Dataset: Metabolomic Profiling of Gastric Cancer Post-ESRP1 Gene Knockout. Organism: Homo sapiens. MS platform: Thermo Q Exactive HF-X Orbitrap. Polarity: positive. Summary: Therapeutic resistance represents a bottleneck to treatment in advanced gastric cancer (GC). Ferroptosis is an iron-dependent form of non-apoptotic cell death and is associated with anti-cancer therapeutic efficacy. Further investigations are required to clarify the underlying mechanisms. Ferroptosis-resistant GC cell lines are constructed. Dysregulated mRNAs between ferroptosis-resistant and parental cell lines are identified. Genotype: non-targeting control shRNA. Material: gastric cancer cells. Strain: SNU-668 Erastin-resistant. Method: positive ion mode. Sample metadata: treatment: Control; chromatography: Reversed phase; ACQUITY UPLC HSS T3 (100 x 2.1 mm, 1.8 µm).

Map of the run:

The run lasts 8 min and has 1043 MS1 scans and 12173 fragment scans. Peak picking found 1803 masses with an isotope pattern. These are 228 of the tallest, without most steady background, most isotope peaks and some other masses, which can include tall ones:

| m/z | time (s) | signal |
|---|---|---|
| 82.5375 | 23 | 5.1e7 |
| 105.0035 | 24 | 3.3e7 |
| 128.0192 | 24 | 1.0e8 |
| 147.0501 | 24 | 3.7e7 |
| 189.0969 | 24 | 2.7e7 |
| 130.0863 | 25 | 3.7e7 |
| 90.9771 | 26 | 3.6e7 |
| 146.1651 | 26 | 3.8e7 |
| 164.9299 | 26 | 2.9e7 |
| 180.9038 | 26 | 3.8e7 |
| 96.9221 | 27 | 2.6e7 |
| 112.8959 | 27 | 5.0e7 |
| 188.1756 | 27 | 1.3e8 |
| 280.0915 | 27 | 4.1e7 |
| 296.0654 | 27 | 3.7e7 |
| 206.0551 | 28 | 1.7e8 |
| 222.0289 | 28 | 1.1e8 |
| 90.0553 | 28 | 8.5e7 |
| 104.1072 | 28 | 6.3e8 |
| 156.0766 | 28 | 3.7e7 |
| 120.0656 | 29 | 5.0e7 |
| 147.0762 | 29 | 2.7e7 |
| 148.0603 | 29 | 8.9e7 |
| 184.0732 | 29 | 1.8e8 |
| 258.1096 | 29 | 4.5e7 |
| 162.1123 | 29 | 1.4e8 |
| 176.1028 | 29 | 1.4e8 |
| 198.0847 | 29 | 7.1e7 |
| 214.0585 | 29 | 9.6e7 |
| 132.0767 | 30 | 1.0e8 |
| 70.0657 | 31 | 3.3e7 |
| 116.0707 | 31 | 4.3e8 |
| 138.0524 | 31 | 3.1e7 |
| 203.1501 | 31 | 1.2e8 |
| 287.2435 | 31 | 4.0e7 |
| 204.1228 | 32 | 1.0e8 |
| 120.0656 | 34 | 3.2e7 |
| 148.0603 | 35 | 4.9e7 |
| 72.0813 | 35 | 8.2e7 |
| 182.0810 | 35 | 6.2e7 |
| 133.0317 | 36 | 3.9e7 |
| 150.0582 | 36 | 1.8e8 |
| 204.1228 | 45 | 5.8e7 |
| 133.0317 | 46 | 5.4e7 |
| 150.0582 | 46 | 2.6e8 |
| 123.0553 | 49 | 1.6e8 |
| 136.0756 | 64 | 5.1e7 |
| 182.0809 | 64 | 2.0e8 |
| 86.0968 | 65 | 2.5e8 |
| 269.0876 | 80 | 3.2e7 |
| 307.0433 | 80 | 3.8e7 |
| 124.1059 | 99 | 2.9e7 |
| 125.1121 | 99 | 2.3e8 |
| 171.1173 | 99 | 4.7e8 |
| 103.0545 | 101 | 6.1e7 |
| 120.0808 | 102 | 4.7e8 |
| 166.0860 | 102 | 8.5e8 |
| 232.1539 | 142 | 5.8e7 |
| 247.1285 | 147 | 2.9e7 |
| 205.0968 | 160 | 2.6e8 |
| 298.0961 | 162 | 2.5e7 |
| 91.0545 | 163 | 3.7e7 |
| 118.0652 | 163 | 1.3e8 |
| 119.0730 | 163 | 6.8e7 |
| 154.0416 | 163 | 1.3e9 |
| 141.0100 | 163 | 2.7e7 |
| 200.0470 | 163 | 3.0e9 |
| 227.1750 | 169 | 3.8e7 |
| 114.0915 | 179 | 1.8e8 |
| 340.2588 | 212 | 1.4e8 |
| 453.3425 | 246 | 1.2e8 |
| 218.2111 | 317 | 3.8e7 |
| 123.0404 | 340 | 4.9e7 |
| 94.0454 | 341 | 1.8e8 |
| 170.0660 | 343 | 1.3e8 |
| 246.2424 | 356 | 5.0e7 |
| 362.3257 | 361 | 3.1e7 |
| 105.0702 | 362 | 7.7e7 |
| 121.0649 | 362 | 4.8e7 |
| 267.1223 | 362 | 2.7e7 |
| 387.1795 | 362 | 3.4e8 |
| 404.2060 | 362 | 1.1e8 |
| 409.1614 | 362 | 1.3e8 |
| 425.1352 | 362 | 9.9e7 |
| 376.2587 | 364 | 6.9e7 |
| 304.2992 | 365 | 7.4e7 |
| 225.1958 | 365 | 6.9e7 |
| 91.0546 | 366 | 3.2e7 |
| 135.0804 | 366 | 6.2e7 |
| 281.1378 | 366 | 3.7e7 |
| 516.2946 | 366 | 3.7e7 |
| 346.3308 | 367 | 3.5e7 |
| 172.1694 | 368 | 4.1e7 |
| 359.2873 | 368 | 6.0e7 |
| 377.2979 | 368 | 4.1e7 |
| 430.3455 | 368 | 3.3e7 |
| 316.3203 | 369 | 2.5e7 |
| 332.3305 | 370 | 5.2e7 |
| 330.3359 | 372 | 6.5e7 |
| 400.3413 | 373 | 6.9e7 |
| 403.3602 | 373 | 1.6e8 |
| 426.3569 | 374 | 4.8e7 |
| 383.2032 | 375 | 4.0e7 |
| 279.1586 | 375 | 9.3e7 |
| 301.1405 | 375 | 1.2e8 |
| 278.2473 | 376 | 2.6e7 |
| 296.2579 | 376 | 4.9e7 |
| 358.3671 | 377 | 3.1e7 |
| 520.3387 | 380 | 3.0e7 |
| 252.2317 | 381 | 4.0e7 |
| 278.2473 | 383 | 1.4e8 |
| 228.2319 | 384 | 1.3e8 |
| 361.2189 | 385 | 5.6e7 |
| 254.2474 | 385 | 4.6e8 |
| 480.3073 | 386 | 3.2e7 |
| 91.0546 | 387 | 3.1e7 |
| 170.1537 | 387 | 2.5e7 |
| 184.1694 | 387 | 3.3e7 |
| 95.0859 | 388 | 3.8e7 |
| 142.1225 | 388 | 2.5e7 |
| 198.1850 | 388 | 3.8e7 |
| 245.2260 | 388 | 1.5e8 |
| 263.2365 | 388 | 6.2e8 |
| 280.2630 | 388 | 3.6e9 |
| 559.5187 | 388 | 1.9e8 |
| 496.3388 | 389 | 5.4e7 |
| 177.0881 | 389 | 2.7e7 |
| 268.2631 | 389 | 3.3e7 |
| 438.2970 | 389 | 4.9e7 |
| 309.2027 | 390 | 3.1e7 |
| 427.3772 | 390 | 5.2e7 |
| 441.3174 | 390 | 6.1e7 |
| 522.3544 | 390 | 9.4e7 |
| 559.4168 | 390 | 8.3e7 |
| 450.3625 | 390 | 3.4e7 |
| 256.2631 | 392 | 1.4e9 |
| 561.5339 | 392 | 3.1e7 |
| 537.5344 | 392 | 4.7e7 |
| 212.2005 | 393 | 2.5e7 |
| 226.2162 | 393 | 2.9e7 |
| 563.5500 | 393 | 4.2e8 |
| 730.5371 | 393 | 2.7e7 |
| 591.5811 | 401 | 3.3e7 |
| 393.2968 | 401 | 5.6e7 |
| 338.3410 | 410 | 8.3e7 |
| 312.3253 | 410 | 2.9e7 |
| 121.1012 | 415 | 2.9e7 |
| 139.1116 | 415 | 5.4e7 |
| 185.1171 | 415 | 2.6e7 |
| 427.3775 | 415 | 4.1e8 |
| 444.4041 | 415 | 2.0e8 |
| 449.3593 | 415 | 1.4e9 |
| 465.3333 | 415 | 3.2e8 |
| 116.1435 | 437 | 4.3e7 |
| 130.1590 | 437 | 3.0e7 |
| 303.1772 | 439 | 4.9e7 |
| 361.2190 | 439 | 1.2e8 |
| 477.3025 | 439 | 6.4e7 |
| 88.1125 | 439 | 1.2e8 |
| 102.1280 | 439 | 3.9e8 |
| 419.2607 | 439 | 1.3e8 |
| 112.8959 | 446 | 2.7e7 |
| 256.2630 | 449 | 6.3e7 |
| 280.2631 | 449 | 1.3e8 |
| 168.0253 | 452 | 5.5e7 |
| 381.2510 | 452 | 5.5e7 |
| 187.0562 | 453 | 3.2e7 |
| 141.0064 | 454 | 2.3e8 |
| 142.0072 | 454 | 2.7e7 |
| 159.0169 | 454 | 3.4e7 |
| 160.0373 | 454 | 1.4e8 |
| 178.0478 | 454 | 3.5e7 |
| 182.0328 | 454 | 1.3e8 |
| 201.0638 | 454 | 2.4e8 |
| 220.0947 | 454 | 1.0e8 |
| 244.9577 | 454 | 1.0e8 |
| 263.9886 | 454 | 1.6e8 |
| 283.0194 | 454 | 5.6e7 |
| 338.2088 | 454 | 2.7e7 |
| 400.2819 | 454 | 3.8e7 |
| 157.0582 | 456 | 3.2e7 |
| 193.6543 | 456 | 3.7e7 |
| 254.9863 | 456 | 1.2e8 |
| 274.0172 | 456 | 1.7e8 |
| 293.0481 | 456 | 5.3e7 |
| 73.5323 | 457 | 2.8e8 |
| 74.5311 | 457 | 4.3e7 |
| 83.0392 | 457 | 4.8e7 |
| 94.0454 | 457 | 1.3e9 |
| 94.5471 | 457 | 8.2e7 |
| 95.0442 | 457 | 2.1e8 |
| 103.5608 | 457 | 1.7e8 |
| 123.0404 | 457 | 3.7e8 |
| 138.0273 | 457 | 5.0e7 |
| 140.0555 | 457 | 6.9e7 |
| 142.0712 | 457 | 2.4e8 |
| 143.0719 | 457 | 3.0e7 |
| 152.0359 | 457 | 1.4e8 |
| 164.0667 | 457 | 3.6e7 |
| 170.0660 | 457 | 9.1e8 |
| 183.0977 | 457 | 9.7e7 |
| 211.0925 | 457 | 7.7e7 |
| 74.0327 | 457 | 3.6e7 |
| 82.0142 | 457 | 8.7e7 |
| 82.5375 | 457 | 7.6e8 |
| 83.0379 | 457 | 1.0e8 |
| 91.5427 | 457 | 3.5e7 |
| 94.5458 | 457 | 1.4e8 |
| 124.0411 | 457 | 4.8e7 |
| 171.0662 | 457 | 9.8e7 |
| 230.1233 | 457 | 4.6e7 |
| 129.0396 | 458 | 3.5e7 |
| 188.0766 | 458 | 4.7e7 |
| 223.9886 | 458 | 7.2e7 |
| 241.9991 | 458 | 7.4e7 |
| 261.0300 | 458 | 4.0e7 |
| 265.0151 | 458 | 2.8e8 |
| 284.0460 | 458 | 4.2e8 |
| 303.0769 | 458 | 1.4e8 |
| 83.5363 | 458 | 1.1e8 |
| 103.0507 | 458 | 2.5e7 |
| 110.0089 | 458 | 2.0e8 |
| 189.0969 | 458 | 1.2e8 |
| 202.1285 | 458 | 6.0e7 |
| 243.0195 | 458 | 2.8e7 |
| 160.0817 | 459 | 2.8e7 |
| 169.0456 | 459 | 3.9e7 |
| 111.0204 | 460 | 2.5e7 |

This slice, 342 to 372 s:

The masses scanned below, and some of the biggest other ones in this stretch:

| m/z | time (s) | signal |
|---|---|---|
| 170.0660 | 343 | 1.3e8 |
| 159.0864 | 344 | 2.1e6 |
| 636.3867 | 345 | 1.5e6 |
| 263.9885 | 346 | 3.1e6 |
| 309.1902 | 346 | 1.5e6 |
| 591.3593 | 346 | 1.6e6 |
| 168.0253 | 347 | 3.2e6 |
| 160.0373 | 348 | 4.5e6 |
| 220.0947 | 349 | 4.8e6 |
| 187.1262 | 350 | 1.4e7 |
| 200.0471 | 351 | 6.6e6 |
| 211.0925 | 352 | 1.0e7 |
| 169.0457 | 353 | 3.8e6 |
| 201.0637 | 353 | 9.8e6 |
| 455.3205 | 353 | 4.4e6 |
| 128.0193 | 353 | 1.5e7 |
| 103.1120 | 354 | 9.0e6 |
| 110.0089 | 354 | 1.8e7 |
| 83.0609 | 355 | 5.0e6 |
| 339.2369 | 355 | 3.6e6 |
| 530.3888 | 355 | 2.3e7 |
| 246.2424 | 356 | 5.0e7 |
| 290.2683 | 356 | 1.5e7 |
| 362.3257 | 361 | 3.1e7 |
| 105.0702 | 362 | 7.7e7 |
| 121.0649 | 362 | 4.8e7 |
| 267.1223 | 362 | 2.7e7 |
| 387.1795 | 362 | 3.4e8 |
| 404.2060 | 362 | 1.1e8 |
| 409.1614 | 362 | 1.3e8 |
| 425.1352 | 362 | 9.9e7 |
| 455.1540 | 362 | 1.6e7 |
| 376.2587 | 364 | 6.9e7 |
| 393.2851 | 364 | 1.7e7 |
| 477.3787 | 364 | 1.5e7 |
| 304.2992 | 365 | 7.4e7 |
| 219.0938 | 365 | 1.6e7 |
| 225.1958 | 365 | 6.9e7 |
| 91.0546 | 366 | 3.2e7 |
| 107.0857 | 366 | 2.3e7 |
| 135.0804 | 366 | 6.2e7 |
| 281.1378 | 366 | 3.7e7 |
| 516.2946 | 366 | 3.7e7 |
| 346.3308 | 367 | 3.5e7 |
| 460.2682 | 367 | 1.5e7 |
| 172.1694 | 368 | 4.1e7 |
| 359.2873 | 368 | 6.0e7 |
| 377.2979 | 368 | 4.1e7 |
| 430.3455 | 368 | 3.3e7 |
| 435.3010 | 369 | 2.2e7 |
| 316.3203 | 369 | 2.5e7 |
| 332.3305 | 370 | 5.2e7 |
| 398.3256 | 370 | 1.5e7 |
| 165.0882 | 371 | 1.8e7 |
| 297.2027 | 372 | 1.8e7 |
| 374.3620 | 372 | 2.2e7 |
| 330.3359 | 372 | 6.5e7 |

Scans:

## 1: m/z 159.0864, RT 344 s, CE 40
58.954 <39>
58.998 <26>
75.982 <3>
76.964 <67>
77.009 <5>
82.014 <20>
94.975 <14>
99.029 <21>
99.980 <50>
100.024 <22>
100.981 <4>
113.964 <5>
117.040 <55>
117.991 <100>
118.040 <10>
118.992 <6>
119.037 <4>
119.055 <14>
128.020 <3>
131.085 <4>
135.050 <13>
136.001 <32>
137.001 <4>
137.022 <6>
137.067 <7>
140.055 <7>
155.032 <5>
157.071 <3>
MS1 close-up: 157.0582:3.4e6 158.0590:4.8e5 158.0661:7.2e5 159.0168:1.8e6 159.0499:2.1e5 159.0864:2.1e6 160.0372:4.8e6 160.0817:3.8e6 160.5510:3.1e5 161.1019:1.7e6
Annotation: Neutral losses: C3H6 to 117.040. No confident formula. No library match.

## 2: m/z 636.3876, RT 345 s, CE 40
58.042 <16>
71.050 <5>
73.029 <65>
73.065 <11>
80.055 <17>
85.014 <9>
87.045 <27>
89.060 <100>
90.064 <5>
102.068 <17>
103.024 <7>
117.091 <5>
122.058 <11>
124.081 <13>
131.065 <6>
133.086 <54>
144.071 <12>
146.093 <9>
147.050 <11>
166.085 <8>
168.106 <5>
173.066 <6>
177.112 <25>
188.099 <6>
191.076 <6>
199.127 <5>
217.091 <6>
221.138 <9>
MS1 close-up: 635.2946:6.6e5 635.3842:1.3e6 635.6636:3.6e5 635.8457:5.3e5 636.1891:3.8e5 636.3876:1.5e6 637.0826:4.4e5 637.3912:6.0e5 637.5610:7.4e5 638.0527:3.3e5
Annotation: By mass alone: 133.086 C6H13O3+, 117.091 C6H13O2+, 89.060 C4H9O2+, 73.065 C4H9O+, 73.029 C3H5O2+. Possible markers: 133.086 (polyethylene glycol unit), 89.060 (polyethylene glycol unit). No confident formula. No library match. The spectrum may be mixed.

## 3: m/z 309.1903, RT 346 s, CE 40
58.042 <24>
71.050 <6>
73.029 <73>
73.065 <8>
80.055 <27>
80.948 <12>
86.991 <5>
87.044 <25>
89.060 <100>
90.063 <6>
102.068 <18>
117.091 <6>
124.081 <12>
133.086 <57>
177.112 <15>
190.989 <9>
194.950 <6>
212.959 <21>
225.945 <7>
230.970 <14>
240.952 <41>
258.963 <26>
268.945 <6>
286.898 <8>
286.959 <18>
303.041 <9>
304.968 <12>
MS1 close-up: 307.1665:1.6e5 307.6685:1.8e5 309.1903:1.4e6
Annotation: Ranked ion formulas (unconfirmed): C14H29O7+ 0.52. The first would be C14H28O7 as [M+H]+. Under C14H29O7+: peaks explained: 177.112 C8H17O4+, 133.086 C6H13O3+, 117.091 C6H13O2+, 89.060 C4H9O2+, 87.044 C4H7O2+, 73.065 C4H9O+, 73.029 C3H5O2+, 71.050 C4H7O+. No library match.

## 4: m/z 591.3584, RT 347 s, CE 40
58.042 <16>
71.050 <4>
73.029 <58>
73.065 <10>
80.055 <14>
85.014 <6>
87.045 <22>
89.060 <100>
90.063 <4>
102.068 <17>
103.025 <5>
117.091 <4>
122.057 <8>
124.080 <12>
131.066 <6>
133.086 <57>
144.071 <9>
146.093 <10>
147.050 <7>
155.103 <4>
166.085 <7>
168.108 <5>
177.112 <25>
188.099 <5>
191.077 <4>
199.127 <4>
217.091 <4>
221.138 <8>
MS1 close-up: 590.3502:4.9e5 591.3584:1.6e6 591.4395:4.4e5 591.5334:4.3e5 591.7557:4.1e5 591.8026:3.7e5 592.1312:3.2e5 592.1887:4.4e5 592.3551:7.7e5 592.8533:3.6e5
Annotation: [M+H]+ of C26H54O14; best candidate, uncertain: HO-PEG13-OH, OCCOCCOCCOCCOCCOCCOCCOCCOCCOCCOCCOCCOCCO. The spectrum may be mixed.
Peak formulas, by exact mass: 71.050 C4H7O+ | 73.029 C3H5O2+ | 73.065 C4H9O+ | 87.045 C4H7O2+ | 89.060 C4H9O2+ | 117.091 C6H13O2+ | 133.086 C6H13O3+ | 177.112 C8H17O4+ | 221.138 C10H21O5+
Ranked candidates for C26H54O14 [M+H]+: HO-PEG13-OH, OCCOCCOCCOCCOCCOCCOCCOCCOCCOCCOCCOCCOCCO, p=0.59 | something else, p=0.41

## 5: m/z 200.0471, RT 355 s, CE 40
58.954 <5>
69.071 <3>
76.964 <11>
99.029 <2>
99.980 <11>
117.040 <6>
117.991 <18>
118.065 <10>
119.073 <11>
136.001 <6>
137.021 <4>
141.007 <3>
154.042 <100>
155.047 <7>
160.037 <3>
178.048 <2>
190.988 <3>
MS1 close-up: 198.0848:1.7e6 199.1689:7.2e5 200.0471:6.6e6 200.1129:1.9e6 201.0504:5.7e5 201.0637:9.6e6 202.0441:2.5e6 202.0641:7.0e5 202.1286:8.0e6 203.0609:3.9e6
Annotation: [M+H]+ of C9H10ClNO2; best candidate, uncertain: Fenclonine, NC(Cc1ccc(Cl)cc1)C(=O)O.
Peak formulas, by exact mass: 118.065 C8H8N+ | 119.073 C8H9N+• | 154.042 C8H9ClN+
Ranked candidates for C9H10ClNO2 [M+H]+: Fenclonine, NC(Cc1ccc(Cl)cc1)C(=O)O, p=0.54 | 2-Chloro-phenylalanine, NC(Cc1ccccc1Cl)C(=O)O, p=0.07 | 3-chloro-phenylalanine, NC(Cc1cccc(Cl)c1)C(=O)O, p=0.05 | something else, p=0.34

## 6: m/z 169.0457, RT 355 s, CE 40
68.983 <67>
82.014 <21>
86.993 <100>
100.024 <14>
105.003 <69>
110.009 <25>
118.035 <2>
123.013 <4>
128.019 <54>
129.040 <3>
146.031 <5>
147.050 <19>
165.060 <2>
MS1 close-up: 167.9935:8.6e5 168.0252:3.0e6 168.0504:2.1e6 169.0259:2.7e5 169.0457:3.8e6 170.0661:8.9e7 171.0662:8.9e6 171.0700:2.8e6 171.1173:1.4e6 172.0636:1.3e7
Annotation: Reads as magnesium adduct ion (MgC5H9N2O3+).

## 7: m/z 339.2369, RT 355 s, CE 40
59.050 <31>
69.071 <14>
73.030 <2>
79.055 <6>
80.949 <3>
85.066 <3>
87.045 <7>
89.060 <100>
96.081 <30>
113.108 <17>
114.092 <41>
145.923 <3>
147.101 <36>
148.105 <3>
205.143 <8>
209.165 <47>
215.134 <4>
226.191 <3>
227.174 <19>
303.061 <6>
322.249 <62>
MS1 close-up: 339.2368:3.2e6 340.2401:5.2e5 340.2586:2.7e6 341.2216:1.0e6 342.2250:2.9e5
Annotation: The ion is C16H35O7+. A better scan would help confirm this. Much of the strong signal is not assigned to this ion.

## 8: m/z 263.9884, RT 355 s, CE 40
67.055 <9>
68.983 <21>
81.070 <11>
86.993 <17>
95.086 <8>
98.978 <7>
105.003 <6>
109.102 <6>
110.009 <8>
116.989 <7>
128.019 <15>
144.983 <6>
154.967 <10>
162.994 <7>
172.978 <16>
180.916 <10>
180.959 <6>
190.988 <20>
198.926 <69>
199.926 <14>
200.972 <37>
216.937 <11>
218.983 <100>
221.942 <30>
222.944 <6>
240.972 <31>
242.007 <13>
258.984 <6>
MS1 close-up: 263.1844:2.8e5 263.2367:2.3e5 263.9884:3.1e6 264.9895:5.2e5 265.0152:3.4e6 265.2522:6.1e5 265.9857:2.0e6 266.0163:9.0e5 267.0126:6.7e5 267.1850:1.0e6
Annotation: Likely inorganic or metal-containing ion.

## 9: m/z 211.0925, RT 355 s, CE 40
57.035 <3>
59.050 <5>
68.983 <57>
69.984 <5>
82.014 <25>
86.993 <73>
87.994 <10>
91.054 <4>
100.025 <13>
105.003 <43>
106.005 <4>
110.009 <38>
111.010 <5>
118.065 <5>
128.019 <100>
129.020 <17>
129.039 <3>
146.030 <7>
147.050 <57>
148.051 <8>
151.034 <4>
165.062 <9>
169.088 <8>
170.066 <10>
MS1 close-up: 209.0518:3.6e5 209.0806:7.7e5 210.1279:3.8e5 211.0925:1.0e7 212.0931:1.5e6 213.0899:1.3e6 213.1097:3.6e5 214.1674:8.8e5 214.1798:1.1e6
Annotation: By mass alone: 59.050 C3H7O+. No confident formula. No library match.

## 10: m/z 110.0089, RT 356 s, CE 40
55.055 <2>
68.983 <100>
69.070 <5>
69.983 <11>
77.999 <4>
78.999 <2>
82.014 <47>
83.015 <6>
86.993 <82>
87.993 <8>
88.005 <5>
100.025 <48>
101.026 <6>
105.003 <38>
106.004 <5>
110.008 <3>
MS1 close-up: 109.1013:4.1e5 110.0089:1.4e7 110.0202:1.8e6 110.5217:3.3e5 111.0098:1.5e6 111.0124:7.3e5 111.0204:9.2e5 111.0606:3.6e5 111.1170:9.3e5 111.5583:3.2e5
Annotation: Reads as magnesium adduct ion (MgC3H4NO2+).

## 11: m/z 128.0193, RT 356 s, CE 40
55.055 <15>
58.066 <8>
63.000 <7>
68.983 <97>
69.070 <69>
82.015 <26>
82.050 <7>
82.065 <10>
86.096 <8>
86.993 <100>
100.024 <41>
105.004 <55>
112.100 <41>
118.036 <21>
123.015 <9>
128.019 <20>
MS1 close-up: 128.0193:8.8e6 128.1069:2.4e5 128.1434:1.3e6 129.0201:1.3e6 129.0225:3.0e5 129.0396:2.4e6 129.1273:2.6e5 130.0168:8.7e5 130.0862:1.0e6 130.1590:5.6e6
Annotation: Reads as magnesium adduct ion (MgC3H6NO3+).

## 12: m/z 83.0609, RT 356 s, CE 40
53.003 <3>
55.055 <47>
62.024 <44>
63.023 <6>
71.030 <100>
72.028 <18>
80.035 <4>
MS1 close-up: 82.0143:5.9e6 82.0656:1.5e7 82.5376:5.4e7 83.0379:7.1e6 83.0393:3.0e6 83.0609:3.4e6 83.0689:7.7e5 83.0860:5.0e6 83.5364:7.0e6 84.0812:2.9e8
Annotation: By mass alone: 55.055 C4H7+. No confident formula. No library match. The spectrum may be mixed.

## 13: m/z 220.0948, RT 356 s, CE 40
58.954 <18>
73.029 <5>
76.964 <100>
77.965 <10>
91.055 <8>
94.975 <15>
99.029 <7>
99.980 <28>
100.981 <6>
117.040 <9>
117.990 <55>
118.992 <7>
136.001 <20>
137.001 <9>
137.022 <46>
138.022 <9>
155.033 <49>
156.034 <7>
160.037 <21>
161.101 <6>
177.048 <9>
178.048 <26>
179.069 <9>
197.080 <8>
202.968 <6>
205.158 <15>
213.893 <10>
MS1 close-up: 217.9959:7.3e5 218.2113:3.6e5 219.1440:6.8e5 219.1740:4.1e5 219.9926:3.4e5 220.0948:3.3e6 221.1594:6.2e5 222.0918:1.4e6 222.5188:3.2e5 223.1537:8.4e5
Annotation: Neutral losses: C3H6 to 178.048. By mass alone: 73.029 C3H5O2+. No confident formula. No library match.

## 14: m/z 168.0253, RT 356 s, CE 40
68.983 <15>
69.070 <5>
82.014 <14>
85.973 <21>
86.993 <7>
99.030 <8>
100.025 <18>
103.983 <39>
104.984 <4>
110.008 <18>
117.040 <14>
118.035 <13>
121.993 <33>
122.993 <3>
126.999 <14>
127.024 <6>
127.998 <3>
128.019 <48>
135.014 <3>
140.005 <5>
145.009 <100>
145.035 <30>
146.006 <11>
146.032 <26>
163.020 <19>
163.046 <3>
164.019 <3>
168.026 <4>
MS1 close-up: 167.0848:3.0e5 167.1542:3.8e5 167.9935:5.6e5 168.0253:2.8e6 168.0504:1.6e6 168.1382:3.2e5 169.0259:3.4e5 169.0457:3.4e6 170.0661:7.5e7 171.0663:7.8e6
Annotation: Reads as magnesium adduct ion (MgC4H6N3O3+).

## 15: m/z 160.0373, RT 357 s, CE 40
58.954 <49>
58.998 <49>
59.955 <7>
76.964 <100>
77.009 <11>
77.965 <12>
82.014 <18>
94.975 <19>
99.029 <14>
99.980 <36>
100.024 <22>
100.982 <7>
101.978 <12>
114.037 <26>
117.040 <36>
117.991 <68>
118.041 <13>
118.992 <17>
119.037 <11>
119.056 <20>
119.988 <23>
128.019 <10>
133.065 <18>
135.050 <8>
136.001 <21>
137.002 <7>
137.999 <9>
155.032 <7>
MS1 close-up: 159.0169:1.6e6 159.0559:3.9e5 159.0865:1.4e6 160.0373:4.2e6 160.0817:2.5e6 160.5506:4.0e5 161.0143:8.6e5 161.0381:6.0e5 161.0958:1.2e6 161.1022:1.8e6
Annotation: Reads as magnesium adduct ion (MgC5H11NOCl+).

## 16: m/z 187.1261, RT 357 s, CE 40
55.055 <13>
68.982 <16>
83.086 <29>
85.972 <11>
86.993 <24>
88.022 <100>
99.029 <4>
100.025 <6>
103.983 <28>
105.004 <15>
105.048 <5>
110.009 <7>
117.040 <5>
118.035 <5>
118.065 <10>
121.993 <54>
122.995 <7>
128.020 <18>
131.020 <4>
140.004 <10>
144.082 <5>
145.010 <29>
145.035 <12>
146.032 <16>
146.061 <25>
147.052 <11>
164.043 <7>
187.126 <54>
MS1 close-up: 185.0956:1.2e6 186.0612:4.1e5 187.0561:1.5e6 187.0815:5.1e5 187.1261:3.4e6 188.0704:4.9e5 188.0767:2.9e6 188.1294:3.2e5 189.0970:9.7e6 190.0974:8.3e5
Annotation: Best ion formula, uncertain: C9H19N2S+. The call may need more than this one scan. Much of the strong signal is not assigned to this ion.

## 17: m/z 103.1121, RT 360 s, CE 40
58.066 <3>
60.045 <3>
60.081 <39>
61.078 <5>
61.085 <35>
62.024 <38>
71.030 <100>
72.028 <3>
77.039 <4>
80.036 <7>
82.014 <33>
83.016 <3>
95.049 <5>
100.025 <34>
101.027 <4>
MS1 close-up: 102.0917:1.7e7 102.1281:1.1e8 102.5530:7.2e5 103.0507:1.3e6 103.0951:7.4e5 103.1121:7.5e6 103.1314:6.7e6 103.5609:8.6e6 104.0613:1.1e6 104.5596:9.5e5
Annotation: By mass alone: 60.081 C3H10N+. No confident formula. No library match. The spectrum may be mixed.

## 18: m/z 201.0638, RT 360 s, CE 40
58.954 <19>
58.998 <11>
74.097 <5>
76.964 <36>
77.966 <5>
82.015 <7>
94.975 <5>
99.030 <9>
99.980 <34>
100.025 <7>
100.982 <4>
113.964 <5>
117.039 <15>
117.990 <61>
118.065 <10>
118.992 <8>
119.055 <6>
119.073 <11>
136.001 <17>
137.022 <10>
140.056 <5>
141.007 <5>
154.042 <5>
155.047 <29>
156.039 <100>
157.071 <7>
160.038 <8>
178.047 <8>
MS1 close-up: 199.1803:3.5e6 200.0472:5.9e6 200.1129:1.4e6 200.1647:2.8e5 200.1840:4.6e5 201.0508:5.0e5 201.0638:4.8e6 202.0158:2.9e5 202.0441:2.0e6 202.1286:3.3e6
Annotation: By mass alone: 118.065 C8H8N+. No confident formula. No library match.

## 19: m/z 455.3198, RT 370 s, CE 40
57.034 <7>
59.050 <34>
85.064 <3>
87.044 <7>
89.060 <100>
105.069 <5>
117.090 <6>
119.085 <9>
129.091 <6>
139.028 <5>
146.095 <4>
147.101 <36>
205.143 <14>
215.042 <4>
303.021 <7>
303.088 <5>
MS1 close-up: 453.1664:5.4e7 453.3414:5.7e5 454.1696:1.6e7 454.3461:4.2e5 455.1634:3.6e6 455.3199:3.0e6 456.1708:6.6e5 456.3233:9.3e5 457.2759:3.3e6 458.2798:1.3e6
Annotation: Ion C22H47O9+, likely [M+H]+ of C22H46O9; structure open. Likely class: Organooxygen compounds.
Peak formulas, by exact mass: 57.034 C3H5O+ | 59.050 C3H7O+ | 87.044 C4H7O2+ | 89.060 C4H9O2+ | 105.069 C8H9+ | 119.085 C9H11+ | 129.091 C7H13O2+ | 147.101 C7H15O3+ | 205.143 C10H21O4+

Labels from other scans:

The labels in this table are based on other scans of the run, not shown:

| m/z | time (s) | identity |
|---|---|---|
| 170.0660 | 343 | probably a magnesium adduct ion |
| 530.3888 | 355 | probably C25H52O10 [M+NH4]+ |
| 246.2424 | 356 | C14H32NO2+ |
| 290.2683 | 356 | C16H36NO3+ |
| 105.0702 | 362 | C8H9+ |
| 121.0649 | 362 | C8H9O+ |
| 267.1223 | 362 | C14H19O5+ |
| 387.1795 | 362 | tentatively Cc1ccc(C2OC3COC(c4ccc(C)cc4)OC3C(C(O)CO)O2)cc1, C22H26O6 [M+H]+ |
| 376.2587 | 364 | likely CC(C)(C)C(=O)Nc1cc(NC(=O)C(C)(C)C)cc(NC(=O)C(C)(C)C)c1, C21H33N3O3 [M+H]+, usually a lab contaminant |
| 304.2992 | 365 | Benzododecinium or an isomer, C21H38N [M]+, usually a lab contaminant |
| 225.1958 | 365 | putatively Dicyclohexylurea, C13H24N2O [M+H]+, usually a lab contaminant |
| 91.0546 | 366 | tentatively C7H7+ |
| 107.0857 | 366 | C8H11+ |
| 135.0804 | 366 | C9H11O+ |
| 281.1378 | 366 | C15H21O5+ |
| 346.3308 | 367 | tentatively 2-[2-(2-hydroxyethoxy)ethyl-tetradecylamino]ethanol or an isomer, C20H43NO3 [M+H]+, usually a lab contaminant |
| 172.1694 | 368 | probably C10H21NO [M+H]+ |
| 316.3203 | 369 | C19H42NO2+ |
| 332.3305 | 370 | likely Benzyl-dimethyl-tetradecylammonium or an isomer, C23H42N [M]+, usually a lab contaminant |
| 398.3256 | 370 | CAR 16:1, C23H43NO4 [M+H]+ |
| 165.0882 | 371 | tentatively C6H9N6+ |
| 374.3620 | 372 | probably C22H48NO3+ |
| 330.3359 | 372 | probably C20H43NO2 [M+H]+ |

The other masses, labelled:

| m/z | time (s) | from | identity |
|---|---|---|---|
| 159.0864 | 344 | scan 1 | not assigned |
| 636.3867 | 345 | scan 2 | not assigned |
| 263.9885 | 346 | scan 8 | probably an inorganic or metal-containing ion |
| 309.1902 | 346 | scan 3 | not assigned |
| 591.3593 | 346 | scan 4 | tentatively HO-PEG13-OH, C26H54O14 [M+H]+ (the spectrum may be mixed), usually a lab contaminant |
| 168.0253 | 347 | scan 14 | probably a magnesium adduct ion |
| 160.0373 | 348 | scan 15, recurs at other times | probably a magnesium adduct ion (perhaps background, or a peak's tail) |
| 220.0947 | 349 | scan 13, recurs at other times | not assigned (perhaps background, or a peak's tail) |
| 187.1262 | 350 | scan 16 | tentatively C9H19N2S+ (the spectrum may be mixed) |
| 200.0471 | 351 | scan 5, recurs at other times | tentatively Fenclonine, C9H10ClNO2 [M+H]+, often an added standard (perhaps background, or a peak's tail) |
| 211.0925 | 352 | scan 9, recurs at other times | not assigned (perhaps background, or a peak's tail) |
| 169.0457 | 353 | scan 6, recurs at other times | probably a magnesium adduct ion (perhaps background, or a peak's tail) |
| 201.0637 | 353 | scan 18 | not assigned |
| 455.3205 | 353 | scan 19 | probably C22H46O9 [M+H]+ |
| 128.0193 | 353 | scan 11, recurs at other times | probably a magnesium adduct ion (perhaps background, or a peak's tail) |
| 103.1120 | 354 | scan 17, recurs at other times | not assigned (perhaps background, or a peak's tail) |
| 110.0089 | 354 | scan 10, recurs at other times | probably a magnesium adduct ion (perhaps background, or a peak's tail) |
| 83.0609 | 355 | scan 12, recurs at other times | not assigned (perhaps background, or a peak's tail) |
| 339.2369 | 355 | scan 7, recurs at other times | probably C16H35O7+ (the spectrum may be mixed) (perhaps background, or a peak's tail) |
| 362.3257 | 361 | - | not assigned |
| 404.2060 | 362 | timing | probably [M+NH4]+ of the molecule that gives 387.1795 (C22H26O6) |
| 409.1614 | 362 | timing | probably [M+Na]+ of the molecule that gives 387.1795 (C22H26O6) |
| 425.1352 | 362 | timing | probably [M+K]+ of the molecule that gives 387.1795 (C22H26O6) |
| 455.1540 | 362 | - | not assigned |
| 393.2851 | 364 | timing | probably [M+NH4]+ of the molecule that gives 376.2587 (C21H33N3O3), usually a lab contaminant |
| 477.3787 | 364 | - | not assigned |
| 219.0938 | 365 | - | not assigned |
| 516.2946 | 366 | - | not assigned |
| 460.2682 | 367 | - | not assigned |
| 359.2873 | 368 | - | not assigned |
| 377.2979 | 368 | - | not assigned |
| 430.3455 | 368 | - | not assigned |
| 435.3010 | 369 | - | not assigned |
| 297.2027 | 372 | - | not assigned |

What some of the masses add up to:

- At 362 s, 4 masses probably come from one molecule, tentatively Cc1ccc(C2OC3COC(c4ccc(C)cc4)OC3C(C(O)CO)O2)cc1 (C22H26O6): 387.1795 [M+H]+, 409.1614 [M+Na]+, 404.2060 [M+NH4]+ and 425.1352 [M+K]+.
- At 364 s, 2 masses probably come from one molecule, likely CC(C)(C)C(=O)Nc1cc(NC(=O)C(C)(C)C)cc(NC(=O)C(C)(C)C)c1 (C21H33N3O3), usually a lab contaminant: 376.2587 [M+H]+ and 393.2851 [M+NH4]+.